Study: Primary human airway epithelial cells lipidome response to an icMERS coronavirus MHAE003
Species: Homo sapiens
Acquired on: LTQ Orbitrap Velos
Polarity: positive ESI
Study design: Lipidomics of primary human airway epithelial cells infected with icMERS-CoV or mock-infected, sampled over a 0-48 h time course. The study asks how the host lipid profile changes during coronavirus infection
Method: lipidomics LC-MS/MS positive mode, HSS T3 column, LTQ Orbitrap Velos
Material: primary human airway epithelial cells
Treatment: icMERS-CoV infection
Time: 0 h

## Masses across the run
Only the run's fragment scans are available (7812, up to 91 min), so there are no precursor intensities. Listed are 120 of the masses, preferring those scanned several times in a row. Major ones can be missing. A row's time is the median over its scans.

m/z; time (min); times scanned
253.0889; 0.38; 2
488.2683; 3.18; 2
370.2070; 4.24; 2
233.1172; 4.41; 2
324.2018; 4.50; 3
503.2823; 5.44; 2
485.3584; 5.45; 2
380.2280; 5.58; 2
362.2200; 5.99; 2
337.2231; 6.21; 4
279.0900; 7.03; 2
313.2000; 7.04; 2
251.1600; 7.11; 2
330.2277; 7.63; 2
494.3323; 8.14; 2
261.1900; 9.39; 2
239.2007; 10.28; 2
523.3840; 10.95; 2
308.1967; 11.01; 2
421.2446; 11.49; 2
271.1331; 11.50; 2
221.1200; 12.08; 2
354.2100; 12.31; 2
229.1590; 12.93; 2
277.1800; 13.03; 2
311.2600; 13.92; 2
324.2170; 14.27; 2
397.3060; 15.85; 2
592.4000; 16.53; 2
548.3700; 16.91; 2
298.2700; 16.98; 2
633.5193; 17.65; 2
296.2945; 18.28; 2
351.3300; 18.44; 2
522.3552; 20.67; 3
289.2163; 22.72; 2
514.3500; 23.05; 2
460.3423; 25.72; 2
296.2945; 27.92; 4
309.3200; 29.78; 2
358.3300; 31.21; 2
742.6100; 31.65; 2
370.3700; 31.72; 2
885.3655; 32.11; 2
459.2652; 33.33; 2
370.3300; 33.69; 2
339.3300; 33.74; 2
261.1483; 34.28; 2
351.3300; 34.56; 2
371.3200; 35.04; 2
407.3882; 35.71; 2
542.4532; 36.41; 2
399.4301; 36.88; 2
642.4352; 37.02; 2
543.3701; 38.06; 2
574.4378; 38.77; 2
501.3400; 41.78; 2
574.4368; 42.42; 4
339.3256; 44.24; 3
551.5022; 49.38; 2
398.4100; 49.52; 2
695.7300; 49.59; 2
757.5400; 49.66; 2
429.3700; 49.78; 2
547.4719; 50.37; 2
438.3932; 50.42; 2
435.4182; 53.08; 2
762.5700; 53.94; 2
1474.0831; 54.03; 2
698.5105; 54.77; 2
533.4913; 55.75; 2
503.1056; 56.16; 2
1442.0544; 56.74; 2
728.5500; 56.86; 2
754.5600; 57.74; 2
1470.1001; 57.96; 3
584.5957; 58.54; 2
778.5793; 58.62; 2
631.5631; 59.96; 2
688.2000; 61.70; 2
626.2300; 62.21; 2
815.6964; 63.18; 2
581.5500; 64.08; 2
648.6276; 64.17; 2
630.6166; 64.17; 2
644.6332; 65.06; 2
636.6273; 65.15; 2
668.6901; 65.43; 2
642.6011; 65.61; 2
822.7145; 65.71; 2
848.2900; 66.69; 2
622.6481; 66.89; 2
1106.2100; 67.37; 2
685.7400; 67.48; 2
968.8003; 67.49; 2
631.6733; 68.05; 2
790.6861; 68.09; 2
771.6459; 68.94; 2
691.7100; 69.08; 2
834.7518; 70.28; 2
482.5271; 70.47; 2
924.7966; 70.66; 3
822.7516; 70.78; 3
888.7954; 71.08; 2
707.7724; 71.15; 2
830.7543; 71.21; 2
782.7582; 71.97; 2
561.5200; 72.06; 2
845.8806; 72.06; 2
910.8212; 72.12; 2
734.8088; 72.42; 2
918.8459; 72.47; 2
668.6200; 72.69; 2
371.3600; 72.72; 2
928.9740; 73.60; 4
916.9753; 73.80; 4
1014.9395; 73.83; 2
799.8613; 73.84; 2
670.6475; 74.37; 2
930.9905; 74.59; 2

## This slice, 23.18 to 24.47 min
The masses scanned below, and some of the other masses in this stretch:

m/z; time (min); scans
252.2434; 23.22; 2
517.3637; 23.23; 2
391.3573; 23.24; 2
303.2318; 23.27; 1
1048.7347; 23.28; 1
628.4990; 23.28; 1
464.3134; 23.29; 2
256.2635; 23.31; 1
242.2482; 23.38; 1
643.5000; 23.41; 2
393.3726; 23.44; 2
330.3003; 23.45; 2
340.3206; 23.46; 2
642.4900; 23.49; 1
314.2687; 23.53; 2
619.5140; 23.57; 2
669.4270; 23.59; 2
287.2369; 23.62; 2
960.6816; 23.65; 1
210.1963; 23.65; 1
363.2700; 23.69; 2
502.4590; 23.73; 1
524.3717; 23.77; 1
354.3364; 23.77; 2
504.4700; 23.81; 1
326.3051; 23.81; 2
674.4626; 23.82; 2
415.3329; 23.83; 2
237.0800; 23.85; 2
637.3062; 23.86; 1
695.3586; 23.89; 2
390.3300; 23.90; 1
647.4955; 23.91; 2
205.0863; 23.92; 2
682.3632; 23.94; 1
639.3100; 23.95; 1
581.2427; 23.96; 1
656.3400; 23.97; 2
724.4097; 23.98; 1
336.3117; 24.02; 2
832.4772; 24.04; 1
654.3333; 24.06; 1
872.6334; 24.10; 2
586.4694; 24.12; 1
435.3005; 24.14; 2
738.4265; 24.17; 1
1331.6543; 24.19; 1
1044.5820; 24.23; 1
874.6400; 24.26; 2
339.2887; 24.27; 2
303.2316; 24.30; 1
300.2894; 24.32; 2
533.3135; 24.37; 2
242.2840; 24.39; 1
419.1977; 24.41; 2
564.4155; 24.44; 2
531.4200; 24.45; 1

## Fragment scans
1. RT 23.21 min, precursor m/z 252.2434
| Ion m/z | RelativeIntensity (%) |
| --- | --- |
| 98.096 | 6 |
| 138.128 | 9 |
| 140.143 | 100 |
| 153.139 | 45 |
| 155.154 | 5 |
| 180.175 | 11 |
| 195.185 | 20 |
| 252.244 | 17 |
C15H30N3+; most likely C15H29N3 as [M+H]+. No structure assigned. Confidence 0.98.
Fragment ions: 98.096: C6H12N+; 138.128: C9H16N+; 140.143: C9H18N+; 153.139: C9H17N2+ (C6H13N lost); 155.154: C9H19N2+ (C6H11N lost); 180.175: C12H22N+ (C3H8N2 lost); 195.185: C12H23N2+ (C3H7N lost); 252.244: C15H30N3+ precursor

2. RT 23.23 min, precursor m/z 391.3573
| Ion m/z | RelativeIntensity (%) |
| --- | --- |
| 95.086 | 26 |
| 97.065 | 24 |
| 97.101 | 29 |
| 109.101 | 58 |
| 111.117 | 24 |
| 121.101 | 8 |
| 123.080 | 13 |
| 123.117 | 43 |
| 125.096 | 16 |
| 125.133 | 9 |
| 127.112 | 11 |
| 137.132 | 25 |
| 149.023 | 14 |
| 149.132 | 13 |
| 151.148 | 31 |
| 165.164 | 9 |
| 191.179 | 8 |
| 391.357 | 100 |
Formula only (level 4): ion C26H47O2+; adduct uncertain.
Fragment ions: 95.086: C7H11+; 97.065: C6H9O+; 97.101: C7H13+; 109.101: C8H13+; 111.117: C8H15+; 121.101: C9H13+; 123.080: C8H11O+; 123.117: C9H15+; 125.096: C8H13O+; 125.133: C9H17+; 127.112: C8H15O+; 137.132: C10H17+; 149.132: C11H17+; 151.148: C11H19+; 165.164: C12H21+; 191.179: C14H23+; 391.357: C26H47O2+ precursor

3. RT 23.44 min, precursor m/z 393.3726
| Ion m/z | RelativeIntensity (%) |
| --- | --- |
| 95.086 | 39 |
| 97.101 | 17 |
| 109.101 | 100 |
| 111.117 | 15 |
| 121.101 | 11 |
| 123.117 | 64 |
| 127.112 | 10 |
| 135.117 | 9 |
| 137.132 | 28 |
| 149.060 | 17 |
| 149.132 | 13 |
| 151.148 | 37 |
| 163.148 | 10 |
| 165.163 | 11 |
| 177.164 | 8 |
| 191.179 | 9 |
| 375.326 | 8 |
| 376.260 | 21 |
Tentative composition C26H49O2+. Confidence 0.56.
Fragment ions: 95.086: C7H11+; 97.101: C7H13+; 109.101: C8H13+; 111.117: C8H15+; 121.101: C9H13+; 123.117: C9H15+; 127.112: C8H15O+; 135.117: C10H15+; 137.132: C10H17+; 149.132: C11H17+; 151.148: C11H19+; 163.148: C12H19+; 165.163: C12H21+; 177.164: C13H21+; 191.179: C14H23+

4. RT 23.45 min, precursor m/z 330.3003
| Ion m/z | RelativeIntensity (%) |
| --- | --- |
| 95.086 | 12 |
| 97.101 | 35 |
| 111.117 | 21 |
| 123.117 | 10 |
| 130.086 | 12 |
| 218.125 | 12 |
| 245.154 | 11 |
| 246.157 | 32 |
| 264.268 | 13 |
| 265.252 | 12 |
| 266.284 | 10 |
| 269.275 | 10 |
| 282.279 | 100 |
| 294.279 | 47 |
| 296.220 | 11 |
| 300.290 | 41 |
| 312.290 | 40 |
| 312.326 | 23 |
C19H40NO3+; most likely C19H39NO3 as [M+H]+. No structure assigned. Confidence 0.84.
Fragment ions: 95.086: C7H11+; 97.101: C7H13+; 111.117: C8H15+; 123.117: C9H15+; 130.086: C6H12NO2+; 264.268: C18H34N+; 265.252: C18H33O+; 266.284: C18H36N+ (CH2O2 + H2O lost); 282.279: C18H36NO+ (CH4O2 lost); 294.279: C19H36NO+ (2 H2O lost); 300.290: C18H38NO2+ (CH2O lost); 312.290: C19H38NO2+ (H2O lost)

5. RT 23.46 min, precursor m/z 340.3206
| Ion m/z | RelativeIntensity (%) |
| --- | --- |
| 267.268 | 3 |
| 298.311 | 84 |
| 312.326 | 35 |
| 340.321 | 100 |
The ion is C21H42NO2+. Confidence 1.00.
Fragment ions: 267.268: C18H35O+ (C3H7NO lost); 298.311: C19H40NO+ (C2H2O lost); 312.326: C20H42NO+ (CO lost); 340.321: C21H42NO2+ precursor
Ranked candidates for C21H41NO2 [M+H]+: N-acetyl-N-methyloctadecanamide, CCCCCCCCCCCCCCCCCC(=O)N(C)C(C)=O, p=0.10; not listed, p=0.90

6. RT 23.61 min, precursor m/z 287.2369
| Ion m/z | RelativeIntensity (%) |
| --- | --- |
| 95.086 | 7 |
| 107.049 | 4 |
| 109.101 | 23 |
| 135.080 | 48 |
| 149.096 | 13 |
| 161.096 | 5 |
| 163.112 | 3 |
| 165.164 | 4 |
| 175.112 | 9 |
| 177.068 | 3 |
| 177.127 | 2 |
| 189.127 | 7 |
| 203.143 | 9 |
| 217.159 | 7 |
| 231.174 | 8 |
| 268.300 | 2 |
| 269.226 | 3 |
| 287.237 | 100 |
C20H31O+; most likely C20H30O as [M+H]+. No structure assigned. Confidence 0.85.
Fragment ions: 95.086: C7H11+; 107.049: C7H7O+; 109.101: C8H13+; 135.080: C9H11O+; 149.096: C10H13O+; 161.096: C11H13O+; 163.112: C11H15O+; 165.164: C12H21+; 175.112: C12H15O+; 177.127: C12H17O+; 189.127: C13H17O+ (C7H14 lost); 203.143: C14H19O+ (C6H12 lost); 217.159: C15H21O+ (C5H10 lost); 231.174: C16H23O+ (C4H8 lost); 269.226: C20H29+ (H2O lost); 287.237: C20H31O+ precursor

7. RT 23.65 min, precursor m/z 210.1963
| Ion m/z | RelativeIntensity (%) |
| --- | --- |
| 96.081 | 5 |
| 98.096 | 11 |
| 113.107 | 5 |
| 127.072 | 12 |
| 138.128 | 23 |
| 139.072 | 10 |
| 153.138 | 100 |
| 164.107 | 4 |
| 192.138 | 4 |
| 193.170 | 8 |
C12H24N3+; most likely C12H23N3 as [M+H]+. No structure assigned. Confidence 0.84.
Fragment ions: 96.081: C6H10N+; 98.096: C6H12N+; 113.107: C6H13N2+ (C6H11N lost); 138.128: C9H16N+ (C3H8N2 lost); 153.138: C9H17N2+ (C3H7N lost); 193.170: C12H21N2+ (NH3 lost)

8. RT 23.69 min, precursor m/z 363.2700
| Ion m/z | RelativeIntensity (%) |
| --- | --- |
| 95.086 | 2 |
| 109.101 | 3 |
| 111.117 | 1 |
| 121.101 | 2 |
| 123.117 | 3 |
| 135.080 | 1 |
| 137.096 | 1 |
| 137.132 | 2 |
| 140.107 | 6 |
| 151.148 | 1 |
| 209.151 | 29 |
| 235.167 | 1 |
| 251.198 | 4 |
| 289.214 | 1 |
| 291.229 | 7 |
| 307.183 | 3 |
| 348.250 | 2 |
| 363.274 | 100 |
Low-mass fragments fit 137.132 C10H17+, 123.117 C9H15+, 121.101 C9H13+, 109.101 C8H13+, 95.086 C7H11+. Formula: undetermined. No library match.

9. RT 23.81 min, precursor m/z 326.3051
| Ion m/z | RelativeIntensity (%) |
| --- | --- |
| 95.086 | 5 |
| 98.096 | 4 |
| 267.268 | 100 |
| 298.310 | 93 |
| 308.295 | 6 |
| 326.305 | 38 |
C20H40NO2+; most likely C20H39NO2 as [M+H]+. No structure assigned. Confidence 0.73.
Fragment ions: 95.086: C7H11+; 98.096: C6H12N+; 267.268: C18H35O+ (C2H5NO lost); 298.310: C19H40NO+ (CO lost); 308.295: C20H38NO+ (H2O lost); 326.305: C20H40NO2+ precursor
Ranked candidates for C20H39NO2 [M+H]+: N-(2-oxoethyl)octadecanamide, CCCCCCCCCCCCCCCCCC(=O)NCC=O, p=0.13; not listed, p=0.87

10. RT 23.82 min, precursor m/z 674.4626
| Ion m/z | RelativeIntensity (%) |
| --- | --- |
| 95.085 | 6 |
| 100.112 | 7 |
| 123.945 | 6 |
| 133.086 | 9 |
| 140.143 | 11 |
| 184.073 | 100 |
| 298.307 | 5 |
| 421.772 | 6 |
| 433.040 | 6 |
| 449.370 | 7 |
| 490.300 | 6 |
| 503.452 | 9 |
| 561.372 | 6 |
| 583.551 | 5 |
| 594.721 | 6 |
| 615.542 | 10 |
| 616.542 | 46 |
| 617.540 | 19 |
Low-mass fragments fit 140.143 C9H18N+, 133.086 C6H13O3+, 100.112 C6H14N+, 95.085 C7H11+. Formula: undetermined. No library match.

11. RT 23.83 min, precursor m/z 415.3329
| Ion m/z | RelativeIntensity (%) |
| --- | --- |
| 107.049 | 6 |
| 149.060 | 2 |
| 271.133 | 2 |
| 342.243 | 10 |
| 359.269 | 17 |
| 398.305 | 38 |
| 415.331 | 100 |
Mass differences fit NH3 to 398.305, C4H8 to 359.269. Formula candidates: C26H43N2O2+ 0.84. Under C26H43N2O2+: fragment formulas: 398.305 C26H40NO2+, 359.269 C22H35N2O2+, 342.243 C22H32NO2+, 149.060 C9H9O2+, 107.049 C7H7O+. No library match.

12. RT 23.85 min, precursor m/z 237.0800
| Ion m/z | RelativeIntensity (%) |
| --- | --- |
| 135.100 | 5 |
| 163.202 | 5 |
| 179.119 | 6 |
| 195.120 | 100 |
Tentative composition C10H13N4OS+. Much of the strong signal is not assigned to this ion.

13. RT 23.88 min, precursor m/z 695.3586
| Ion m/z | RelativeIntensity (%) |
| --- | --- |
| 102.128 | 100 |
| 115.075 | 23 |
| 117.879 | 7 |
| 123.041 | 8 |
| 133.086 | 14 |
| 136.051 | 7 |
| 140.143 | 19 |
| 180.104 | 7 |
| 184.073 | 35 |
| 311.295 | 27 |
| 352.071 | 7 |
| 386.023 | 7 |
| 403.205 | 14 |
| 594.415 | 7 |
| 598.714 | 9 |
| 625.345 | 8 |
Tentative composition C35H57N2O8P2+. Another ion of the same compound would help confirm this. Confidence 0.54.
Fragment ions: 102.128: C6H16N+; 115.075: C6H11O2+; 123.041: C2H7N2O4+; 140.143: C9H18N+; 184.073: C5H15NO4P+; 311.295: C20H39O2+

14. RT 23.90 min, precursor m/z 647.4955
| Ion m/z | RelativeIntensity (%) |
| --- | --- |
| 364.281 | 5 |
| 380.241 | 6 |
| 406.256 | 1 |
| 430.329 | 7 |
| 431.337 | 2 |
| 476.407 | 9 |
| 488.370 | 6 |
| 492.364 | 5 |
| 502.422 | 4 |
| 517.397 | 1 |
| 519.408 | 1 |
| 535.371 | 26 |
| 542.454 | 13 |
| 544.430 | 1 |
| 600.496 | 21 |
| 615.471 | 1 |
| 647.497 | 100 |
[M+Na]+ of C36H68N2O6; a weak lead is CCCCCCCCON1C(C)(C)CC(OC(=O)CCCCCCCCC(=O)OC2CC(C)(C)N(O)C(C)(C)C2)CC1(C)C or something close to it. Confidence 0.50.
Fragment ions: 364.281: C20H39NNaO3+; 406.256: C21H37NNaO5+; 430.329: C25H45NNaO3+; 431.337: C24H47O6+; 488.370: C28H51NNaO4+; 492.364: C27H51NNaO5+; 517.397: C29H54N2NaO4+; 519.408: C32H55O5+; 535.371: C28H52N2NaO6+; 544.430: C32H59NNaO4+; 615.471: C35H64N2NaO5+ (CH4O lost); 647.497: C36H68N2NaO6+ precursor

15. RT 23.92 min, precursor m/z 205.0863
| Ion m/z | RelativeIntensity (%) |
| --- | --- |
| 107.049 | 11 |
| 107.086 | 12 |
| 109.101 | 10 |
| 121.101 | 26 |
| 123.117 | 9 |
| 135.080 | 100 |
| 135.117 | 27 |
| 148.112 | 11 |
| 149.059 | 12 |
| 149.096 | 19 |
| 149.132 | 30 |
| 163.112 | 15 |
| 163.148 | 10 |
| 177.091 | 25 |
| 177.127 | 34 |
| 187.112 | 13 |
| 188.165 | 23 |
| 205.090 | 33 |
The ion is C12H13O3+. Confidence 0.94.
Fragment ions: 107.049: C7H7O+ (C5H6O2 lost); 107.086: C8H11+ (C4H2O3 lost); 121.101: C9H13+ (C3O3 lost); 135.080: C9H11O+ (C3H2O2 lost); 149.059: C9H9O2+ (C3H4O lost); 149.096: C10H13O+ (C2O2 lost); 177.091: C11H13O2+ (CO lost)

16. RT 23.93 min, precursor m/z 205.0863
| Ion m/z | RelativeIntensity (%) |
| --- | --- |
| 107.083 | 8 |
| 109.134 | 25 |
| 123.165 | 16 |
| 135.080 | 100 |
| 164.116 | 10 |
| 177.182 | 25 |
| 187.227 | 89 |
The ion is C12H13O3+. This scan alone may not settle the call. Much of the strong signal is not assigned to this ion.

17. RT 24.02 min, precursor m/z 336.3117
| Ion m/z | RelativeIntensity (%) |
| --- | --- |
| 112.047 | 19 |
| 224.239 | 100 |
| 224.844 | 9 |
The ion is C19H38N5+. This scan alone may not settle the call.

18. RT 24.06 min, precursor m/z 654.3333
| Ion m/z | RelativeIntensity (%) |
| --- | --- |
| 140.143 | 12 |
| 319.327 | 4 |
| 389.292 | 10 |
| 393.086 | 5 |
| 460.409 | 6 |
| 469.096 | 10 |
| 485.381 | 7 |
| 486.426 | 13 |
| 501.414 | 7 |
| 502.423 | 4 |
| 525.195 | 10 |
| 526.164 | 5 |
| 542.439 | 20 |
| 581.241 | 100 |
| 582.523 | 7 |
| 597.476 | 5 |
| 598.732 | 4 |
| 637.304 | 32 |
Tentative composition C33H54NO8P2+. This scan alone may not settle the call. Confidence 0.60.
Fragment ions: 393.086: C15H23O8P2+; 581.241: C29H43O8P2+ (C4H11N lost); 637.304: C33H51O8P2+ (NH3 lost)
Ranked candidates for C33H50O8P2 [M+NH4]+: CC(C)(C)c1ccc(OP2(=O)OCC3(CO2)COP(=O)(Oc2ccc(C(C)(C)C)cc2C(C)(C)C)OC3)c(C(C)(C)C)c1, p=0.21; not listed, p=0.79

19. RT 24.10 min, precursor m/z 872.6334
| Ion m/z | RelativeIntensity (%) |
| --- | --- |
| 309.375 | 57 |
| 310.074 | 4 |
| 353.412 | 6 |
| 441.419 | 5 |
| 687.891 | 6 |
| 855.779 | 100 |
The ion is C44H90NO15+. This scan alone may not settle the call. Much of the strong signal is not assigned to this ion.

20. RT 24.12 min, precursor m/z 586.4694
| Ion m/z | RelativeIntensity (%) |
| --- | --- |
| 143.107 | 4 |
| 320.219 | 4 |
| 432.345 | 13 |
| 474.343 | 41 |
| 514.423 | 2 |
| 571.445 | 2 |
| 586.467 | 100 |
Formula candidates: C33H64NO7+ 0.17. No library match.

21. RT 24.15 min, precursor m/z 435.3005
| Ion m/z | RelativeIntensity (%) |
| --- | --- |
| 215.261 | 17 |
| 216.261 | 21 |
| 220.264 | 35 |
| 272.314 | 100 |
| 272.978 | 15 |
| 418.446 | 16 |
The ion is C28H39N2O2+. This scan alone may not settle the call. Much of the strong signal is not assigned to this ion.

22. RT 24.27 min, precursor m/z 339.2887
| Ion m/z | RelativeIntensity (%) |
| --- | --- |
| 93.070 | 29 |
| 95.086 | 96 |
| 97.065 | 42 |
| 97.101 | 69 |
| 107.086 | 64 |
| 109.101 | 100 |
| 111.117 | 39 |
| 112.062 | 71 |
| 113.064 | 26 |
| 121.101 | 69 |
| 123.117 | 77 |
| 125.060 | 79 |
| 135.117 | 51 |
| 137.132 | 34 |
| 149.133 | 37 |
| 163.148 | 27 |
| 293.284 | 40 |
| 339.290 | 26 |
C21H39O3+; most likely C21H38O3 as [M+H]+. No structure assigned. Confidence 0.84.
Fragment ions: 93.070: C7H9+; 95.086: C7H11+; 97.065: C6H9O+; 97.101: C7H13+; 107.086: C8H11+; 109.101: C8H13+; 111.117: C8H15+; 121.101: C9H13+; 123.117: C9H15+; 125.060: C7H9O2+; 135.117: C10H15+; 137.132: C10H17+; 149.133: C11H17+; 163.148: C12H19+; 293.284: C20H37O+ (CH2O2 lost); 339.290: C21H39O3+ precursor

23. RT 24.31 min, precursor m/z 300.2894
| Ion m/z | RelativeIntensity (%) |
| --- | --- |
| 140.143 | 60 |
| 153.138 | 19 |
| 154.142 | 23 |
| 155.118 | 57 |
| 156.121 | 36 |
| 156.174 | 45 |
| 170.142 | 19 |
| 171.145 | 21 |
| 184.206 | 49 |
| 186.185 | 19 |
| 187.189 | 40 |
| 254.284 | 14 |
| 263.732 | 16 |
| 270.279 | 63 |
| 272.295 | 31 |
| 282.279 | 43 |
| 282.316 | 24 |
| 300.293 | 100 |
C18H38NO2+; most likely C18H37NO2 as [M+H]+. No structure assigned. Confidence 0.82.
Fragment ions: 140.143: C9H18N+; 156.174: C10H22N+; 184.206: C12H26N+; 186.185: C11H24NO+; 254.284: C17H36N+ (CH2O2 lost); 270.279: C17H36NO+ (CH2O lost); 272.295: C17H38NO+ (CO lost); 282.279: C18H36NO+ (H2O lost)

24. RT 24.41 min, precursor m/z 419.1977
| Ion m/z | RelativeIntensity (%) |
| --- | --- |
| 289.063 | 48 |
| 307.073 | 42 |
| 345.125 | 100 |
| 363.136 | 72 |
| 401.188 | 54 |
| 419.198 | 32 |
Tentative composition C23H32O5P+. Confidence 0.68.
Fragment ions: 289.063: C15H14O4P+; 307.073: C15H16O5P+; 345.125: C19H22O4P+ (C4H10O lost); 363.136: C19H24O5P+ (C4H8 lost); 401.188: C23H30O4P+ (H2O lost); 419.198: C23H32O5P+ precursor

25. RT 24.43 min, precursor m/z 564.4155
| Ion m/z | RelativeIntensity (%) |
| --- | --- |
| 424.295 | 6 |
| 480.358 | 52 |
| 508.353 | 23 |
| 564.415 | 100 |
Tentative composition C35H54N3O3+. Confidence 0.52.
Fragment ions: 424.295: C26H38N3O2+; 480.358: C30H46N3O2+ (C5H8O lost); 508.353: C31H46N3O3+ (C4H8 lost); 564.415: C35H54N3O3+ precursor

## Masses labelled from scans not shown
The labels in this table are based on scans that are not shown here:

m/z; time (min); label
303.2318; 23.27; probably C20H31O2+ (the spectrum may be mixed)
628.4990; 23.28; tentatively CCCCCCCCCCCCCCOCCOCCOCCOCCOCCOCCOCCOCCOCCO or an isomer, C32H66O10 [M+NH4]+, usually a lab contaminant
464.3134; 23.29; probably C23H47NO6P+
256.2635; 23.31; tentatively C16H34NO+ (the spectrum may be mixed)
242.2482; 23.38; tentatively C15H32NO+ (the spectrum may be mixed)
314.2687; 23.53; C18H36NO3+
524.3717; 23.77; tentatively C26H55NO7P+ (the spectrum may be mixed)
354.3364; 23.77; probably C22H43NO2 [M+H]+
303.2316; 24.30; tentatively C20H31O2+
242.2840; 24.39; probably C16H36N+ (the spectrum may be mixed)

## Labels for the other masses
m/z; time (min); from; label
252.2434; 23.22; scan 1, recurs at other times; probably C15H29N3 [M+H]+ (perhaps background, or a peak's tail)
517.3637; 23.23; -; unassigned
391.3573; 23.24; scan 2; C26H47O2+
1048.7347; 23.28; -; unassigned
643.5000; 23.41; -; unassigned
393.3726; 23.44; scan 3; tentatively C26H49O2+
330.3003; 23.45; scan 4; probably C19H39NO3 [M+H]+
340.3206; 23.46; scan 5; C21H42NO2+
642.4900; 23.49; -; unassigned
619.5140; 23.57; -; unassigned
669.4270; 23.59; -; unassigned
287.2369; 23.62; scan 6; probably C20H30O [M+H]+
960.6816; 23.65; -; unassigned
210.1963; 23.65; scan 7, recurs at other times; probably C12H23N3 [M+H]+ (perhaps background, or a peak's tail)
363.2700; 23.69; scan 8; unassigned
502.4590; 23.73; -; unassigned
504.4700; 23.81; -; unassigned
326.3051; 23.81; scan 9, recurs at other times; probably C20H39NO2 [M+H]+ (perhaps background, or a peak's tail)
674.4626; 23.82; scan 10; unassigned
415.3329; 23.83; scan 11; unassigned
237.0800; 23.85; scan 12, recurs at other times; tentatively C10H13N4OS+ (the spectrum may be mixed) (perhaps background, or a peak's tail)
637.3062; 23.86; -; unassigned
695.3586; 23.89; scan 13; tentatively C35H57N2O8P2+
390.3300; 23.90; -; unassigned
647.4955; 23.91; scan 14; tentatively CCCCCCCCON1C(C)(C)CC(OC(=O)CCCCCCCCC(=O)OC2CC(C)(C)N(O)C(C)(C)C2)CC1(C)C or an isomer, C36H68N2O6 [M+Na]+
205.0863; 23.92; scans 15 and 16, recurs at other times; C12H13O3+ (perhaps background, or a peak's tail)
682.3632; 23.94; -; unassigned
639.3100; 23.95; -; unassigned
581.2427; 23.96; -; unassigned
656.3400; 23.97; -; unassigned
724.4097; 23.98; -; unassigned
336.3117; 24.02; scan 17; probably C19H38N5+
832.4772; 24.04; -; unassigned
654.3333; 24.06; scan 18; tentatively C33H54NO8P2+
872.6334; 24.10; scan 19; probably C44H90NO15+ (the spectrum may be mixed)
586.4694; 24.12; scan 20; unassigned
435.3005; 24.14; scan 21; probably C28H39N2O2+ (the spectrum may be mixed)
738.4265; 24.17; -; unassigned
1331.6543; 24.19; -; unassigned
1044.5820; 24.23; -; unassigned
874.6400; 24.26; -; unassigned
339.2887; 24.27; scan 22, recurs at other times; probably C21H38O3 [M+H]+ (perhaps background, or a peak's tail)
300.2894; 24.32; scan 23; probably C18H37NO2 [M+H]+
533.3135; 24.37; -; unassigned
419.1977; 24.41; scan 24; tentatively C23H32O5P+
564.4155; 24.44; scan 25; tentatively C35H54N3O3+
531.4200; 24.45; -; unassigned